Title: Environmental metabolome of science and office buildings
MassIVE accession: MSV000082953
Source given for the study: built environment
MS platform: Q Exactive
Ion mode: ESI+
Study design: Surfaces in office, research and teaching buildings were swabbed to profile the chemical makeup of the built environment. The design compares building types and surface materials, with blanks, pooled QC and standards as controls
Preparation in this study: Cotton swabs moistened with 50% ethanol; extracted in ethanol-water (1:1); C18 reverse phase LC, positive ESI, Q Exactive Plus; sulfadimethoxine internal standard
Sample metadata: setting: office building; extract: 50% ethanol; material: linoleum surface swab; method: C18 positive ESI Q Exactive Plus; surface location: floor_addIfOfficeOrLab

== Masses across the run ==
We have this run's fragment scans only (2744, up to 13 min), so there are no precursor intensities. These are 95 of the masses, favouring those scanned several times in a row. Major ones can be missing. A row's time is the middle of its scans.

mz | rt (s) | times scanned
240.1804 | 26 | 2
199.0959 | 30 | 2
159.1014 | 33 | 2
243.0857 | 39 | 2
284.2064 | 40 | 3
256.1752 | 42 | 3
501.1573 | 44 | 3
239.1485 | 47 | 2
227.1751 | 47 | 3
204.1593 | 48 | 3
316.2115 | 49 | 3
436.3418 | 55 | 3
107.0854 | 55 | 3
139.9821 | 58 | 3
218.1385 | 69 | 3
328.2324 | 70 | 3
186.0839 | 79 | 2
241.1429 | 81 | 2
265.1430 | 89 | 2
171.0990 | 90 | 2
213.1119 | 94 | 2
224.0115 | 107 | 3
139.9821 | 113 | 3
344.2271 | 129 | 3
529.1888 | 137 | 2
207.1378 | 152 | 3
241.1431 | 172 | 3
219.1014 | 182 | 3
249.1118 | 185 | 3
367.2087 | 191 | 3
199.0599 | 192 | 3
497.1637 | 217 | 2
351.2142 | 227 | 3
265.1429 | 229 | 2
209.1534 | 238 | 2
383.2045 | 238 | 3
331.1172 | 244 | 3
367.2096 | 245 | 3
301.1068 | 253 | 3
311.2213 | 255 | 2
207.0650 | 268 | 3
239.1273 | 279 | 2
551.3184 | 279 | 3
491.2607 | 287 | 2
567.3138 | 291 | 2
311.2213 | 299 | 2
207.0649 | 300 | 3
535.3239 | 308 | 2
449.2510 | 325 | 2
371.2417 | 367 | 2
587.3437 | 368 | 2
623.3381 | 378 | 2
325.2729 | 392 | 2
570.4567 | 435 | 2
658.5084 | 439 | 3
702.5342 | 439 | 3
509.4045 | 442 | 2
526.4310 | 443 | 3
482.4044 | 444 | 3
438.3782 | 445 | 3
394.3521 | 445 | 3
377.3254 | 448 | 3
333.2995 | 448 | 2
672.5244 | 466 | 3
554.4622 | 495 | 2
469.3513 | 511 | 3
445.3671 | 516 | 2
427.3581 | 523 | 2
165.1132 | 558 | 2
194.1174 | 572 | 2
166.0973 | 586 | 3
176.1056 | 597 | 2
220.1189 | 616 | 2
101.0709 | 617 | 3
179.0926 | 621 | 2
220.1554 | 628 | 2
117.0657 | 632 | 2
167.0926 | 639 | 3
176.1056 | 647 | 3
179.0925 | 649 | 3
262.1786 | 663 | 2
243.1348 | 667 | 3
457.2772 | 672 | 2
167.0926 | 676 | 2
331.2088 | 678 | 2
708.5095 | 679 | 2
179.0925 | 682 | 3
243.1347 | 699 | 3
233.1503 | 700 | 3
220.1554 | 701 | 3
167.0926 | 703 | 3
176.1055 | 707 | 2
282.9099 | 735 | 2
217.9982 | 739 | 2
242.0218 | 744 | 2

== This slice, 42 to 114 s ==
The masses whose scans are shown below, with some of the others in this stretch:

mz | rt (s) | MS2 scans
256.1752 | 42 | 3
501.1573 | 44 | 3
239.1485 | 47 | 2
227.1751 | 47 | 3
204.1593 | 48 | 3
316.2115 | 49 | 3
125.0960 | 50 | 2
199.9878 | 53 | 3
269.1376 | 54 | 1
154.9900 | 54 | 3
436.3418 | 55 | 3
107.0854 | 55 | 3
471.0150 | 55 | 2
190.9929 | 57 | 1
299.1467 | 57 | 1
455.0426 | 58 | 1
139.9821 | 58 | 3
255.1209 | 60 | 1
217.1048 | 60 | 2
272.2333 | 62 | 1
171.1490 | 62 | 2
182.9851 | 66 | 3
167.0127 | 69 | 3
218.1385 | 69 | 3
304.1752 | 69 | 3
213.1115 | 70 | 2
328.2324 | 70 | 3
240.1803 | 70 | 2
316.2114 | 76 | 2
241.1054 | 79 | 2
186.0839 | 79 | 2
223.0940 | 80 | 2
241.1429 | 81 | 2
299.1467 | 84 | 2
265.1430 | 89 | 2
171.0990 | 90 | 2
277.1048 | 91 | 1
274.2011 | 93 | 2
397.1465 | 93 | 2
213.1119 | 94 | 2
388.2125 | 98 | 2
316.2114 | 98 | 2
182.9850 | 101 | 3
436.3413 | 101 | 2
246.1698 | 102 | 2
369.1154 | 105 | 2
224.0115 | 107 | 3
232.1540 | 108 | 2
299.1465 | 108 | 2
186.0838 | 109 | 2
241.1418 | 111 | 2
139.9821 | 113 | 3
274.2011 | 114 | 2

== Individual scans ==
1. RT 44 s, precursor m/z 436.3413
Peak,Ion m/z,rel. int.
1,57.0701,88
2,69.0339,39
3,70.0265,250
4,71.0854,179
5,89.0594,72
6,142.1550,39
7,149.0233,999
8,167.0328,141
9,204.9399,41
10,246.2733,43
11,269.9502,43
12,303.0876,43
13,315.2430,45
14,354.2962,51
[M+NH4]+ of C26H42O4; a weak lead is Diisononyl phthalate, CC(C)CCCCCCOC(=O)c1ccccc1C(=O)OCCCCCCC(C)C or something close to it. Class: Benzene and substituted derivatives. A better scan would help confirm this.
Candidates for C26H42O4 [M+NH4]+, with the chance of each: Diisononyl phthalate, CC(C)CCCCCCOC(=O)c1ccccc1C(=O)OCCCCCCC(C)C: 0.30; Dinonyl phthalate, CCCCCCCCCOC(=O)c1ccccc1C(=O)OCCCCCCCCC: 0.04; Octyl decyl phthalate, CCCCCCCCCCOC(=O)c1ccccc1C(=O)OCCCCCCCC: 0.03; none of these: 0.63
Assigned peaks: 167.0328 = C8H7O4+; 149.0233 = C8H5O3+; 71.0854 = C5H11+; 57.0701 = C4H9+

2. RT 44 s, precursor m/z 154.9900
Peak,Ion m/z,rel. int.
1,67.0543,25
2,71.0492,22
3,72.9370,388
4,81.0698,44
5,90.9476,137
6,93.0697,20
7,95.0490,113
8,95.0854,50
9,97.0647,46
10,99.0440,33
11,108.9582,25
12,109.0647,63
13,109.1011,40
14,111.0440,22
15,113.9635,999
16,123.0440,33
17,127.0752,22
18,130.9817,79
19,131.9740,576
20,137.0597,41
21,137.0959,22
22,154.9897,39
Reads as inorganic or metal-containing ion.

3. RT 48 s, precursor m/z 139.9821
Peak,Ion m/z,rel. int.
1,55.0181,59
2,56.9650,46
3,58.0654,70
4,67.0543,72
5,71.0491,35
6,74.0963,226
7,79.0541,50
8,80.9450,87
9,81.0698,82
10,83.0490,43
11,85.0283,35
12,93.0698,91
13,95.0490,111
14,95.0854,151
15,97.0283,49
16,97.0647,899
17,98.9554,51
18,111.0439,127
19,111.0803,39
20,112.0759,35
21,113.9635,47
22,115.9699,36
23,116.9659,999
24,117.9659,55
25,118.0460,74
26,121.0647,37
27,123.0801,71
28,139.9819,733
No confident formula. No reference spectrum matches.

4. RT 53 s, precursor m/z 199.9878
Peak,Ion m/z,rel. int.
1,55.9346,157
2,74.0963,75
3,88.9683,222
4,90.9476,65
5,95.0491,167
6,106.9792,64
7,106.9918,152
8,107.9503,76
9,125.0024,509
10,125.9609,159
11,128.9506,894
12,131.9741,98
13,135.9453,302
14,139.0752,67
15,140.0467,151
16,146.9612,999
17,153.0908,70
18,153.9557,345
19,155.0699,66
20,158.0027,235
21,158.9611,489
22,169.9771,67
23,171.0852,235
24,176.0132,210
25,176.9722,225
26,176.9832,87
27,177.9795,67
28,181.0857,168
Likely iron adduct ion: FeC5H8N2O3+.

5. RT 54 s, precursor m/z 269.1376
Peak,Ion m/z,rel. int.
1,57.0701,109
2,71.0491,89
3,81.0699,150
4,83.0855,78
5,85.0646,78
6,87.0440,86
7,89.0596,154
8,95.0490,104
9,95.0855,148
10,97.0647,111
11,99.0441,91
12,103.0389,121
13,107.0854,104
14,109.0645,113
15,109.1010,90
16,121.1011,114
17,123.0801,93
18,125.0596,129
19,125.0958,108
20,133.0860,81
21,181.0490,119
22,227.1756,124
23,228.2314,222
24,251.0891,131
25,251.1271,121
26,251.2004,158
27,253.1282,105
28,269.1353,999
Losses from the precursor: H2O to 251.1271, C6H10O4 to 123.0801, C6H10O5 to 107.0854. Small ions: 133.0860 C6H13O3+, 125.0958 C8H13O+, 125.0596 C7H9O2+, 123.0801 C8H11O+, 121.1011 C9H13+, 109.1010 C8H13+, 109.0645 C7H9O+, 107.0854 C8H11+, 103.0389 C4H7O3+, 99.0441 C5H7O2+, 97.0647 C6H9O+, 95.0855 C7H11+, 95.0490 C6H7O+, 89.0596 C4H9O2+, 87.0440 C4H7O2+, 85.0646 C5H9O+, 83.0855 C6H11+, 81.0699 C6H9+, 71.0491 C4H7O+, 57.0701 C4H9+. Often a marker: 133.0860 (polyethylene glycol unit), 89.0596 (polyethylene glycol unit); isomers are possible. No confident formula. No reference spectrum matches.

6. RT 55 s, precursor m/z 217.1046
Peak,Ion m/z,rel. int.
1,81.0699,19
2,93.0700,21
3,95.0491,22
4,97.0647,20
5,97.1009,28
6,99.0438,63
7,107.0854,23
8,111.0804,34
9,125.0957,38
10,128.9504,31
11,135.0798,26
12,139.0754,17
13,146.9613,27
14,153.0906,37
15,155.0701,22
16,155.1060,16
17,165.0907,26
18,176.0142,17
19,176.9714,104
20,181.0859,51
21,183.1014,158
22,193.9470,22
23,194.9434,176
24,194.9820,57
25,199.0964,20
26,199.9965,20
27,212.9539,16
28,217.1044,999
Small ions: 155.1060 C9H15O2+, 107.0854 C8H11+, 93.0700 C7H9+, 81.0699 C6H9+. No confident formula. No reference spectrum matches.

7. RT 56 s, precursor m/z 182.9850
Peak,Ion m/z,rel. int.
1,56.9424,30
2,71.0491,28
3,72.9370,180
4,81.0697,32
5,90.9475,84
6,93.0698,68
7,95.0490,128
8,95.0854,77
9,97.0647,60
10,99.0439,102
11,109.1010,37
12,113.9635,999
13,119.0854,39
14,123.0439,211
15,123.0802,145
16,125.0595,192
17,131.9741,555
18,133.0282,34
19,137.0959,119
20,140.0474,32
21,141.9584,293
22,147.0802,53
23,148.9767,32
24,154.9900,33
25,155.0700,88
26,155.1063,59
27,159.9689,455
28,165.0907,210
Likely iron adduct ion: FeC5H7N2O2+. A better scan would help confirm this.

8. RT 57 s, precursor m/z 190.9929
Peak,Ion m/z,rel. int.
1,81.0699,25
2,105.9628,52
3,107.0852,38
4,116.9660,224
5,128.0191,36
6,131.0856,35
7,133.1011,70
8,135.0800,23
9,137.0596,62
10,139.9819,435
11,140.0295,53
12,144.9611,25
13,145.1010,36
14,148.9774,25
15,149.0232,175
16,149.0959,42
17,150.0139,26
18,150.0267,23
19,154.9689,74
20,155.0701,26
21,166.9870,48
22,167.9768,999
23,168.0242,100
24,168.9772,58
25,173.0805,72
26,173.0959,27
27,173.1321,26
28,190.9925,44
Reads as inorganic or metal-containing ion.

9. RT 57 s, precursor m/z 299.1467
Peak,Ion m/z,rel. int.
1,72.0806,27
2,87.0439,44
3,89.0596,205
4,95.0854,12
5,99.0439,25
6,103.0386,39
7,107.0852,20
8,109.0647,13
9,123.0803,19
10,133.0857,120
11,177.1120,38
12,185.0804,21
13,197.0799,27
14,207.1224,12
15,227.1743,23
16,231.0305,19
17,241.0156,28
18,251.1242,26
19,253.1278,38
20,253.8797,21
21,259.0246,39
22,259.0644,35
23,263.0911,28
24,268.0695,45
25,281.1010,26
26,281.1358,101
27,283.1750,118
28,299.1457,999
C13H24NaO6+; most likely C13H24O6 as [M+Na]+. No structure assigned.
Assigned peaks: 299.1457 = precursor; 281.1358 = C13H22NaO5+ loss of H2O; 251.1242 = C12H20NaO4+ loss of CH4O2; 207.1224 = C9H19O5+ loss of C4H5NaO; 197.0799 = C10H13O4+; 185.0804 = C9H13O4+; 177.1120 = C8H17O4+ loss of C5H7NaO2; 133.0857 = C6H13O3+ loss of C7H11NaO3; 123.0803 = C8H11O+; 109.0647 = C7H9O+; 107.0852 = C8H11+; 103.0386 = C4H7O3+ loss of C9H17NaO3; 99.0439 = C5H7O2+; 95.0854 = C7H11+; 89.0596 = C4H9O2+; 87.0439 = C4H7O2+

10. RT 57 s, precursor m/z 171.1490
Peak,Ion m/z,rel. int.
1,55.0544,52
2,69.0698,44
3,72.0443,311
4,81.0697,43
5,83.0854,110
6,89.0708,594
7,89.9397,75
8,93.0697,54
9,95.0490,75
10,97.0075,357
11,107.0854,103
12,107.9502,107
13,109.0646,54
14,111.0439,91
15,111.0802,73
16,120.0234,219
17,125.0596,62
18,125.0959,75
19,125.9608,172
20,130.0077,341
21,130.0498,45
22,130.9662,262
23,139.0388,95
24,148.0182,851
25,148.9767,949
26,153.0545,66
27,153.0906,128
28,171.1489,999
Tentative composition C9H19N2O+. A better scan would help confirm this. Much of the strong signal is not assigned to this ion.

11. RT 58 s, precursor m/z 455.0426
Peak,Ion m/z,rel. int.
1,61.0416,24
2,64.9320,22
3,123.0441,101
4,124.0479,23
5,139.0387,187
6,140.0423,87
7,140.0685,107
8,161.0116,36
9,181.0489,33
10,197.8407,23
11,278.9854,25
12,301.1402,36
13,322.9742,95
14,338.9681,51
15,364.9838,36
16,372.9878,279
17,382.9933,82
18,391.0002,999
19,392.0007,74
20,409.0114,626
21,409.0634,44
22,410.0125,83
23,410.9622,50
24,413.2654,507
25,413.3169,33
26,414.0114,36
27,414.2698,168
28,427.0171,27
Small ions: 139.0387 C7H7O3+, 123.0441 C7H7O2+. No confident formula. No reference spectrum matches.

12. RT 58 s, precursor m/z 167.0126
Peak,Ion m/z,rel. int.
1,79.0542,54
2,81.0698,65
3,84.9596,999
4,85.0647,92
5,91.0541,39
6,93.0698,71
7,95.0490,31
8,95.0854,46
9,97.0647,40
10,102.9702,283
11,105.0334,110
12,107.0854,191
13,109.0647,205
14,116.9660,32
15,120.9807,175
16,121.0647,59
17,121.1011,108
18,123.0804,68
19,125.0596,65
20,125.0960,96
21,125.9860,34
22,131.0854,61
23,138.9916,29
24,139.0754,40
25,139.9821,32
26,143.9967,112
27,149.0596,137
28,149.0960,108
Likely calcium adduct ion: CaC5H7N2O2+.

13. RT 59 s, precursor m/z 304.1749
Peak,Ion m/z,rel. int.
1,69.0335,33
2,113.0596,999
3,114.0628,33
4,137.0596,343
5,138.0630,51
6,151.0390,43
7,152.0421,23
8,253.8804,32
[M+NH4]+ of C14H22O6, probably C=C(C)C(=O)OCCOCCOCCOC(=O)C(=C)C. Class: Carboxylic acids and derivatives.
Candidates for C14H22O6 [M+NH4]+, with the chance of each: C=C(C)C(=O)OCCOCCOCCOC(=O)C(=C)C: 0.76; none of these: 0.24
Assigned peaks: 151.0390 = C8H7O3+; 137.0596 = C8H9O2+; 113.0596 = C6H9O2+ loss of C8H17NO4

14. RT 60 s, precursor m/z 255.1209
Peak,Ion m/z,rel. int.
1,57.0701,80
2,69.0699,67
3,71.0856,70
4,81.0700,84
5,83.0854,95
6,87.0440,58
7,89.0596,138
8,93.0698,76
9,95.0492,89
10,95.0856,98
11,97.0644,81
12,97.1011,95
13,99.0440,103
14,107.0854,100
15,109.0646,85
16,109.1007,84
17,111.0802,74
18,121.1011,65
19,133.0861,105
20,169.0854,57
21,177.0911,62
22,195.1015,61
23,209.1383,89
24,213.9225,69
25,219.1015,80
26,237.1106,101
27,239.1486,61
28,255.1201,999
Tentative composition C11H20NaO5+. A better scan would help confirm this.
Assigned peaks: 255.1201 = precursor; 195.1015 = C11H15O3+; 177.0911 = C11H13O2+; 169.0854 = C9H13O3+; 133.0861 = C6H13O3+ loss of C5H7NaO2; 121.1011 = C9H13+; 111.0802 = C7H11O+ loss of C4H9NaO4; 109.1007 = C8H13+ loss of C3H7NaO5; 109.0646 = C7H9O+; 107.0854 = C8H11+; 99.0440 = C5H7O2+ loss of C6H13NaO3; 97.1011 = C7H13+ loss of C4H7NaO5; 97.0644 = C6H9O+ loss of C5H11NaO4; 95.0856 = C7H11+ loss of C4H9NaO5; 95.0492 = C6H7O+; 93.0698 = C7H9+; 89.0596 = C4H9O2+ loss of C7H11NaO3; 87.0440 = C4H7O2+ loss of C7H13NaO3; 83.0854 = C6H11+ loss of C5H9NaO5; 81.0700 = C6H9+ loss of C5H11NaO5; 71.0856 = C5H11+ loss of C6H9NaO5; 69.0699 = C5H9+ loss of C6H11NaO5; 57.0701 = C4H9+ loss of C7H11NaO5

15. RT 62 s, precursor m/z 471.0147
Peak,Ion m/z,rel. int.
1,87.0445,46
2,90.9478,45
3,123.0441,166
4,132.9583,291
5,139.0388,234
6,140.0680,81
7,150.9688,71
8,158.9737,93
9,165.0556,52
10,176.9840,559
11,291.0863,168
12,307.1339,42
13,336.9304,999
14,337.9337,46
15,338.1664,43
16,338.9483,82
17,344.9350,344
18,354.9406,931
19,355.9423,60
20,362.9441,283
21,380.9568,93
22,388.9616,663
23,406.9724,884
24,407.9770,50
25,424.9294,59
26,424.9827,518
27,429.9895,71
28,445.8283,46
Reads as inorganic or metal-containing ion.

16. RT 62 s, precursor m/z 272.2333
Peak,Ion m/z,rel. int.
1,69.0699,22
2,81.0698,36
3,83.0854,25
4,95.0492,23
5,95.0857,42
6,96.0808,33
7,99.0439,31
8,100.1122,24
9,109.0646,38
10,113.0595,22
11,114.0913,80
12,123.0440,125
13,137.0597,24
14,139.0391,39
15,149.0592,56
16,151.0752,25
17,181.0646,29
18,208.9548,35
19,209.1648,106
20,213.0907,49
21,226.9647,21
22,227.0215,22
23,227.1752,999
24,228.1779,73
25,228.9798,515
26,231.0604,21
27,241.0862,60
Losses from the precursor: C2H7N to 227.1752. Small ions: 114.0913 C6H12NO+. No confident formula. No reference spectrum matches.

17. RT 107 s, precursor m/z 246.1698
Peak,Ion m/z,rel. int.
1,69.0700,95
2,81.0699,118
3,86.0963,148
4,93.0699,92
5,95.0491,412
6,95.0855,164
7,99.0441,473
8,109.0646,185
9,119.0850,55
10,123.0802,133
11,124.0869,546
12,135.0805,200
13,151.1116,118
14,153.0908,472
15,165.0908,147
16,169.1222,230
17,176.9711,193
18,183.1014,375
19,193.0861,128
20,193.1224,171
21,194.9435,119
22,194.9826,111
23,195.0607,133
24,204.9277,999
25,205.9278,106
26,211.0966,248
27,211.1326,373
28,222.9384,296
C12H24NO4+; most likely C12H20O4 as [M+NH4]+. No structure assigned.
Assigned peaks: 211.1326 = C12H19O3+ loss of H2O + NH3; 193.1224 = C12H17O2+ loss of 2 H2O + NH3; 183.1014 = C10H15O3+; 169.1222 = C10H17O2+ loss of C2H7NO2; 165.0908 = C10H13O2+; 153.0908 = C9H13O2+; 151.1116 = C10H15O+; 135.0805 = C9H11O+; 123.0802 = C8H11O+; 119.0850 = C9H11+; 109.0646 = C7H9O+; 99.0441 = C5H7O2+ loss of C7H17NO2; 95.0855 = C7H11+ loss of C5H13NO4; 95.0491 = C6H7O+; 93.0699 = C7H9+; 81.0699 = C6H9+ loss of C6H15NO4; 69.0700 = C5H9+ loss of C7H15NO4

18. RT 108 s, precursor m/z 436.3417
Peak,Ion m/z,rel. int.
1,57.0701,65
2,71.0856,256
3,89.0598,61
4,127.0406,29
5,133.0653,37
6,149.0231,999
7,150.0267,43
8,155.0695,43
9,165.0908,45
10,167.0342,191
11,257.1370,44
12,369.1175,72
C26H46NO4+; most likely C26H42O4 as [M+NH4]+. No structure assigned. Class: Benzene and substituted derivatives.
Candidates for C26H42O4 [M+NH4]+, with the chance of each: Dinonyl phthalate, CCCCCCCCCOC(=O)c1ccccc1C(=O)OCCCCCCCCC: 0.11; Octyl decyl phthalate, CCCCCCCCCCOC(=O)c1ccccc1C(=O)OCCCCCCCC: 0.05; 1-O-heptyl 2-O-undecyl benzene-1,2-dicarboxylate, CCCCCCCCCCCOC(=O)c1ccccc1C(=O)OCCCCCCC: 0.04; bis(2-ethylheptyl) benzene-1,2-dicarboxylate, CCCCCC(CC)COC(=O)c1ccccc1C(=O)OCC(CC)CCCCC: 0.03; none of these: 0.77
Assigned peaks: 167.0342 = C8H7O4+; 165.0908 = C10H13O2+; 155.0695 = C8H11O3+; 149.0231 = C8H5O3+; 71.0856 = C5H11+; 57.0701 = C4H9+

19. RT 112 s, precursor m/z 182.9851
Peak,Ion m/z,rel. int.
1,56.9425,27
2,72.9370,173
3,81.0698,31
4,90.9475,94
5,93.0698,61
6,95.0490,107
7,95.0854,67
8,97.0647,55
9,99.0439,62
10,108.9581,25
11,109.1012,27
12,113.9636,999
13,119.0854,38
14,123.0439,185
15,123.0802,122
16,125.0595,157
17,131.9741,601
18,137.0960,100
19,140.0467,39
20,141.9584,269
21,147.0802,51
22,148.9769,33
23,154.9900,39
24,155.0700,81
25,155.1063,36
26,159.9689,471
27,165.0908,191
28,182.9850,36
Likely iron adduct ion: FeC5H7N2O2+. A better scan would help confirm this.

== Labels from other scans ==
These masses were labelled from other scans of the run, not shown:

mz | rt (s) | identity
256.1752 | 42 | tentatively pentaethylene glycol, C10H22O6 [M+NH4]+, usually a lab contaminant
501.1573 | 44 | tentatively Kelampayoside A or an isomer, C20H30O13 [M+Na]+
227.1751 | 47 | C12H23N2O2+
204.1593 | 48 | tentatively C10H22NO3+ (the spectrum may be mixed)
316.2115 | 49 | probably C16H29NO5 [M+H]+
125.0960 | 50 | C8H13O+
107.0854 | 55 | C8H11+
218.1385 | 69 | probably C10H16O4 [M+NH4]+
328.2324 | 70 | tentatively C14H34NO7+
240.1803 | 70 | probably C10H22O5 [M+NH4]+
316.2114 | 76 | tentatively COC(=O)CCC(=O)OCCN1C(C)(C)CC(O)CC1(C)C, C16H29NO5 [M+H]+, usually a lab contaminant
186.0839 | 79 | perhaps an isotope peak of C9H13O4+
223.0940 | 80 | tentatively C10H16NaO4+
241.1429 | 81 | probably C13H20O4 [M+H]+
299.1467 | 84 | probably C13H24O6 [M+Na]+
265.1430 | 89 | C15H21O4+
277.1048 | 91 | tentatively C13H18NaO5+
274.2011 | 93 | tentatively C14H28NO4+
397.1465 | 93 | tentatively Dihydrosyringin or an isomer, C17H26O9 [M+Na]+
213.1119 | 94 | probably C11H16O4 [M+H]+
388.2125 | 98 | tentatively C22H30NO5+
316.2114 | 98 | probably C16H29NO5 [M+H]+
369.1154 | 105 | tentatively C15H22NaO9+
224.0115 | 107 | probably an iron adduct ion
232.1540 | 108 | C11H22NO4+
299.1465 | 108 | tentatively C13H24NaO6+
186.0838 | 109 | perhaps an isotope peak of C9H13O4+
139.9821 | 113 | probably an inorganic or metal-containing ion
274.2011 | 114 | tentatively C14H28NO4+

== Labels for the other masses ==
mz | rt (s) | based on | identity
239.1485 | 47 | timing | probably [M+H]+ of the molecule that gives 256.1752 (tentatively pentaethylene glycol), usually a lab contaminant
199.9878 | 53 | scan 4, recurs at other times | probably an iron adduct ion (perhaps background, or a peak's tail)
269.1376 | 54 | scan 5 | not assigned
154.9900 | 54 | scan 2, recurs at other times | probably an inorganic or metal-containing ion (perhaps background, or a peak's tail)
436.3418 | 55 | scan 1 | tentatively Diisononyl phthalate or an isomer, C26H42O4 [M+NH4]+, usually a lab contaminant
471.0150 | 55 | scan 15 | probably an inorganic or metal-containing ion
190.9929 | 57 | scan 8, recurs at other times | probably an inorganic or metal-containing ion (perhaps background, or a peak's tail)
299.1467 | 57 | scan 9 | probably C13H24O6 [M+Na]+
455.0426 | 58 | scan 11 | not assigned
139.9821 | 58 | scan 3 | not assigned
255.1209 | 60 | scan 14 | tentatively C11H20NaO5+
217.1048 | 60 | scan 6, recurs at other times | not assigned (perhaps background, or a peak's tail)
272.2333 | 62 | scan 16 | not assigned
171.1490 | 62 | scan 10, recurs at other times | tentatively C9H19N2O+ (the spectrum may be mixed) (perhaps background, or a peak's tail)
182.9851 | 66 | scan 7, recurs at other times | probably an iron adduct ion (perhaps background, or a peak's tail)
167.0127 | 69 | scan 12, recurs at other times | probably a calcium adduct ion (perhaps background, or a peak's tail)
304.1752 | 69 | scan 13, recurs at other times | likely C=C(C)C(=O)OCCOCCOCCOC(=O)C(=C)C, C14H22O6 [M+NH4]+, usually a lab contaminant (perhaps background, or a peak's tail)
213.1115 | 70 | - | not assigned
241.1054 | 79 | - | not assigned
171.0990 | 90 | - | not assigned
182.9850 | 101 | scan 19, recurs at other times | probably an iron adduct ion (perhaps background, or a peak's tail)
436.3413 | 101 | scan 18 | probably C26H42O4 [M+NH4]+
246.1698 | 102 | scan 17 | probably C12H20O4 [M+NH4]+
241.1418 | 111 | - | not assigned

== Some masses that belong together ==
- At 42 s, 2 masses probably come from one molecule, tentatively pentaethylene glycol (C10H22O6), usually a lab contaminant: 256.1752 [M+NH4]+ and 239.1485 [M+H]+.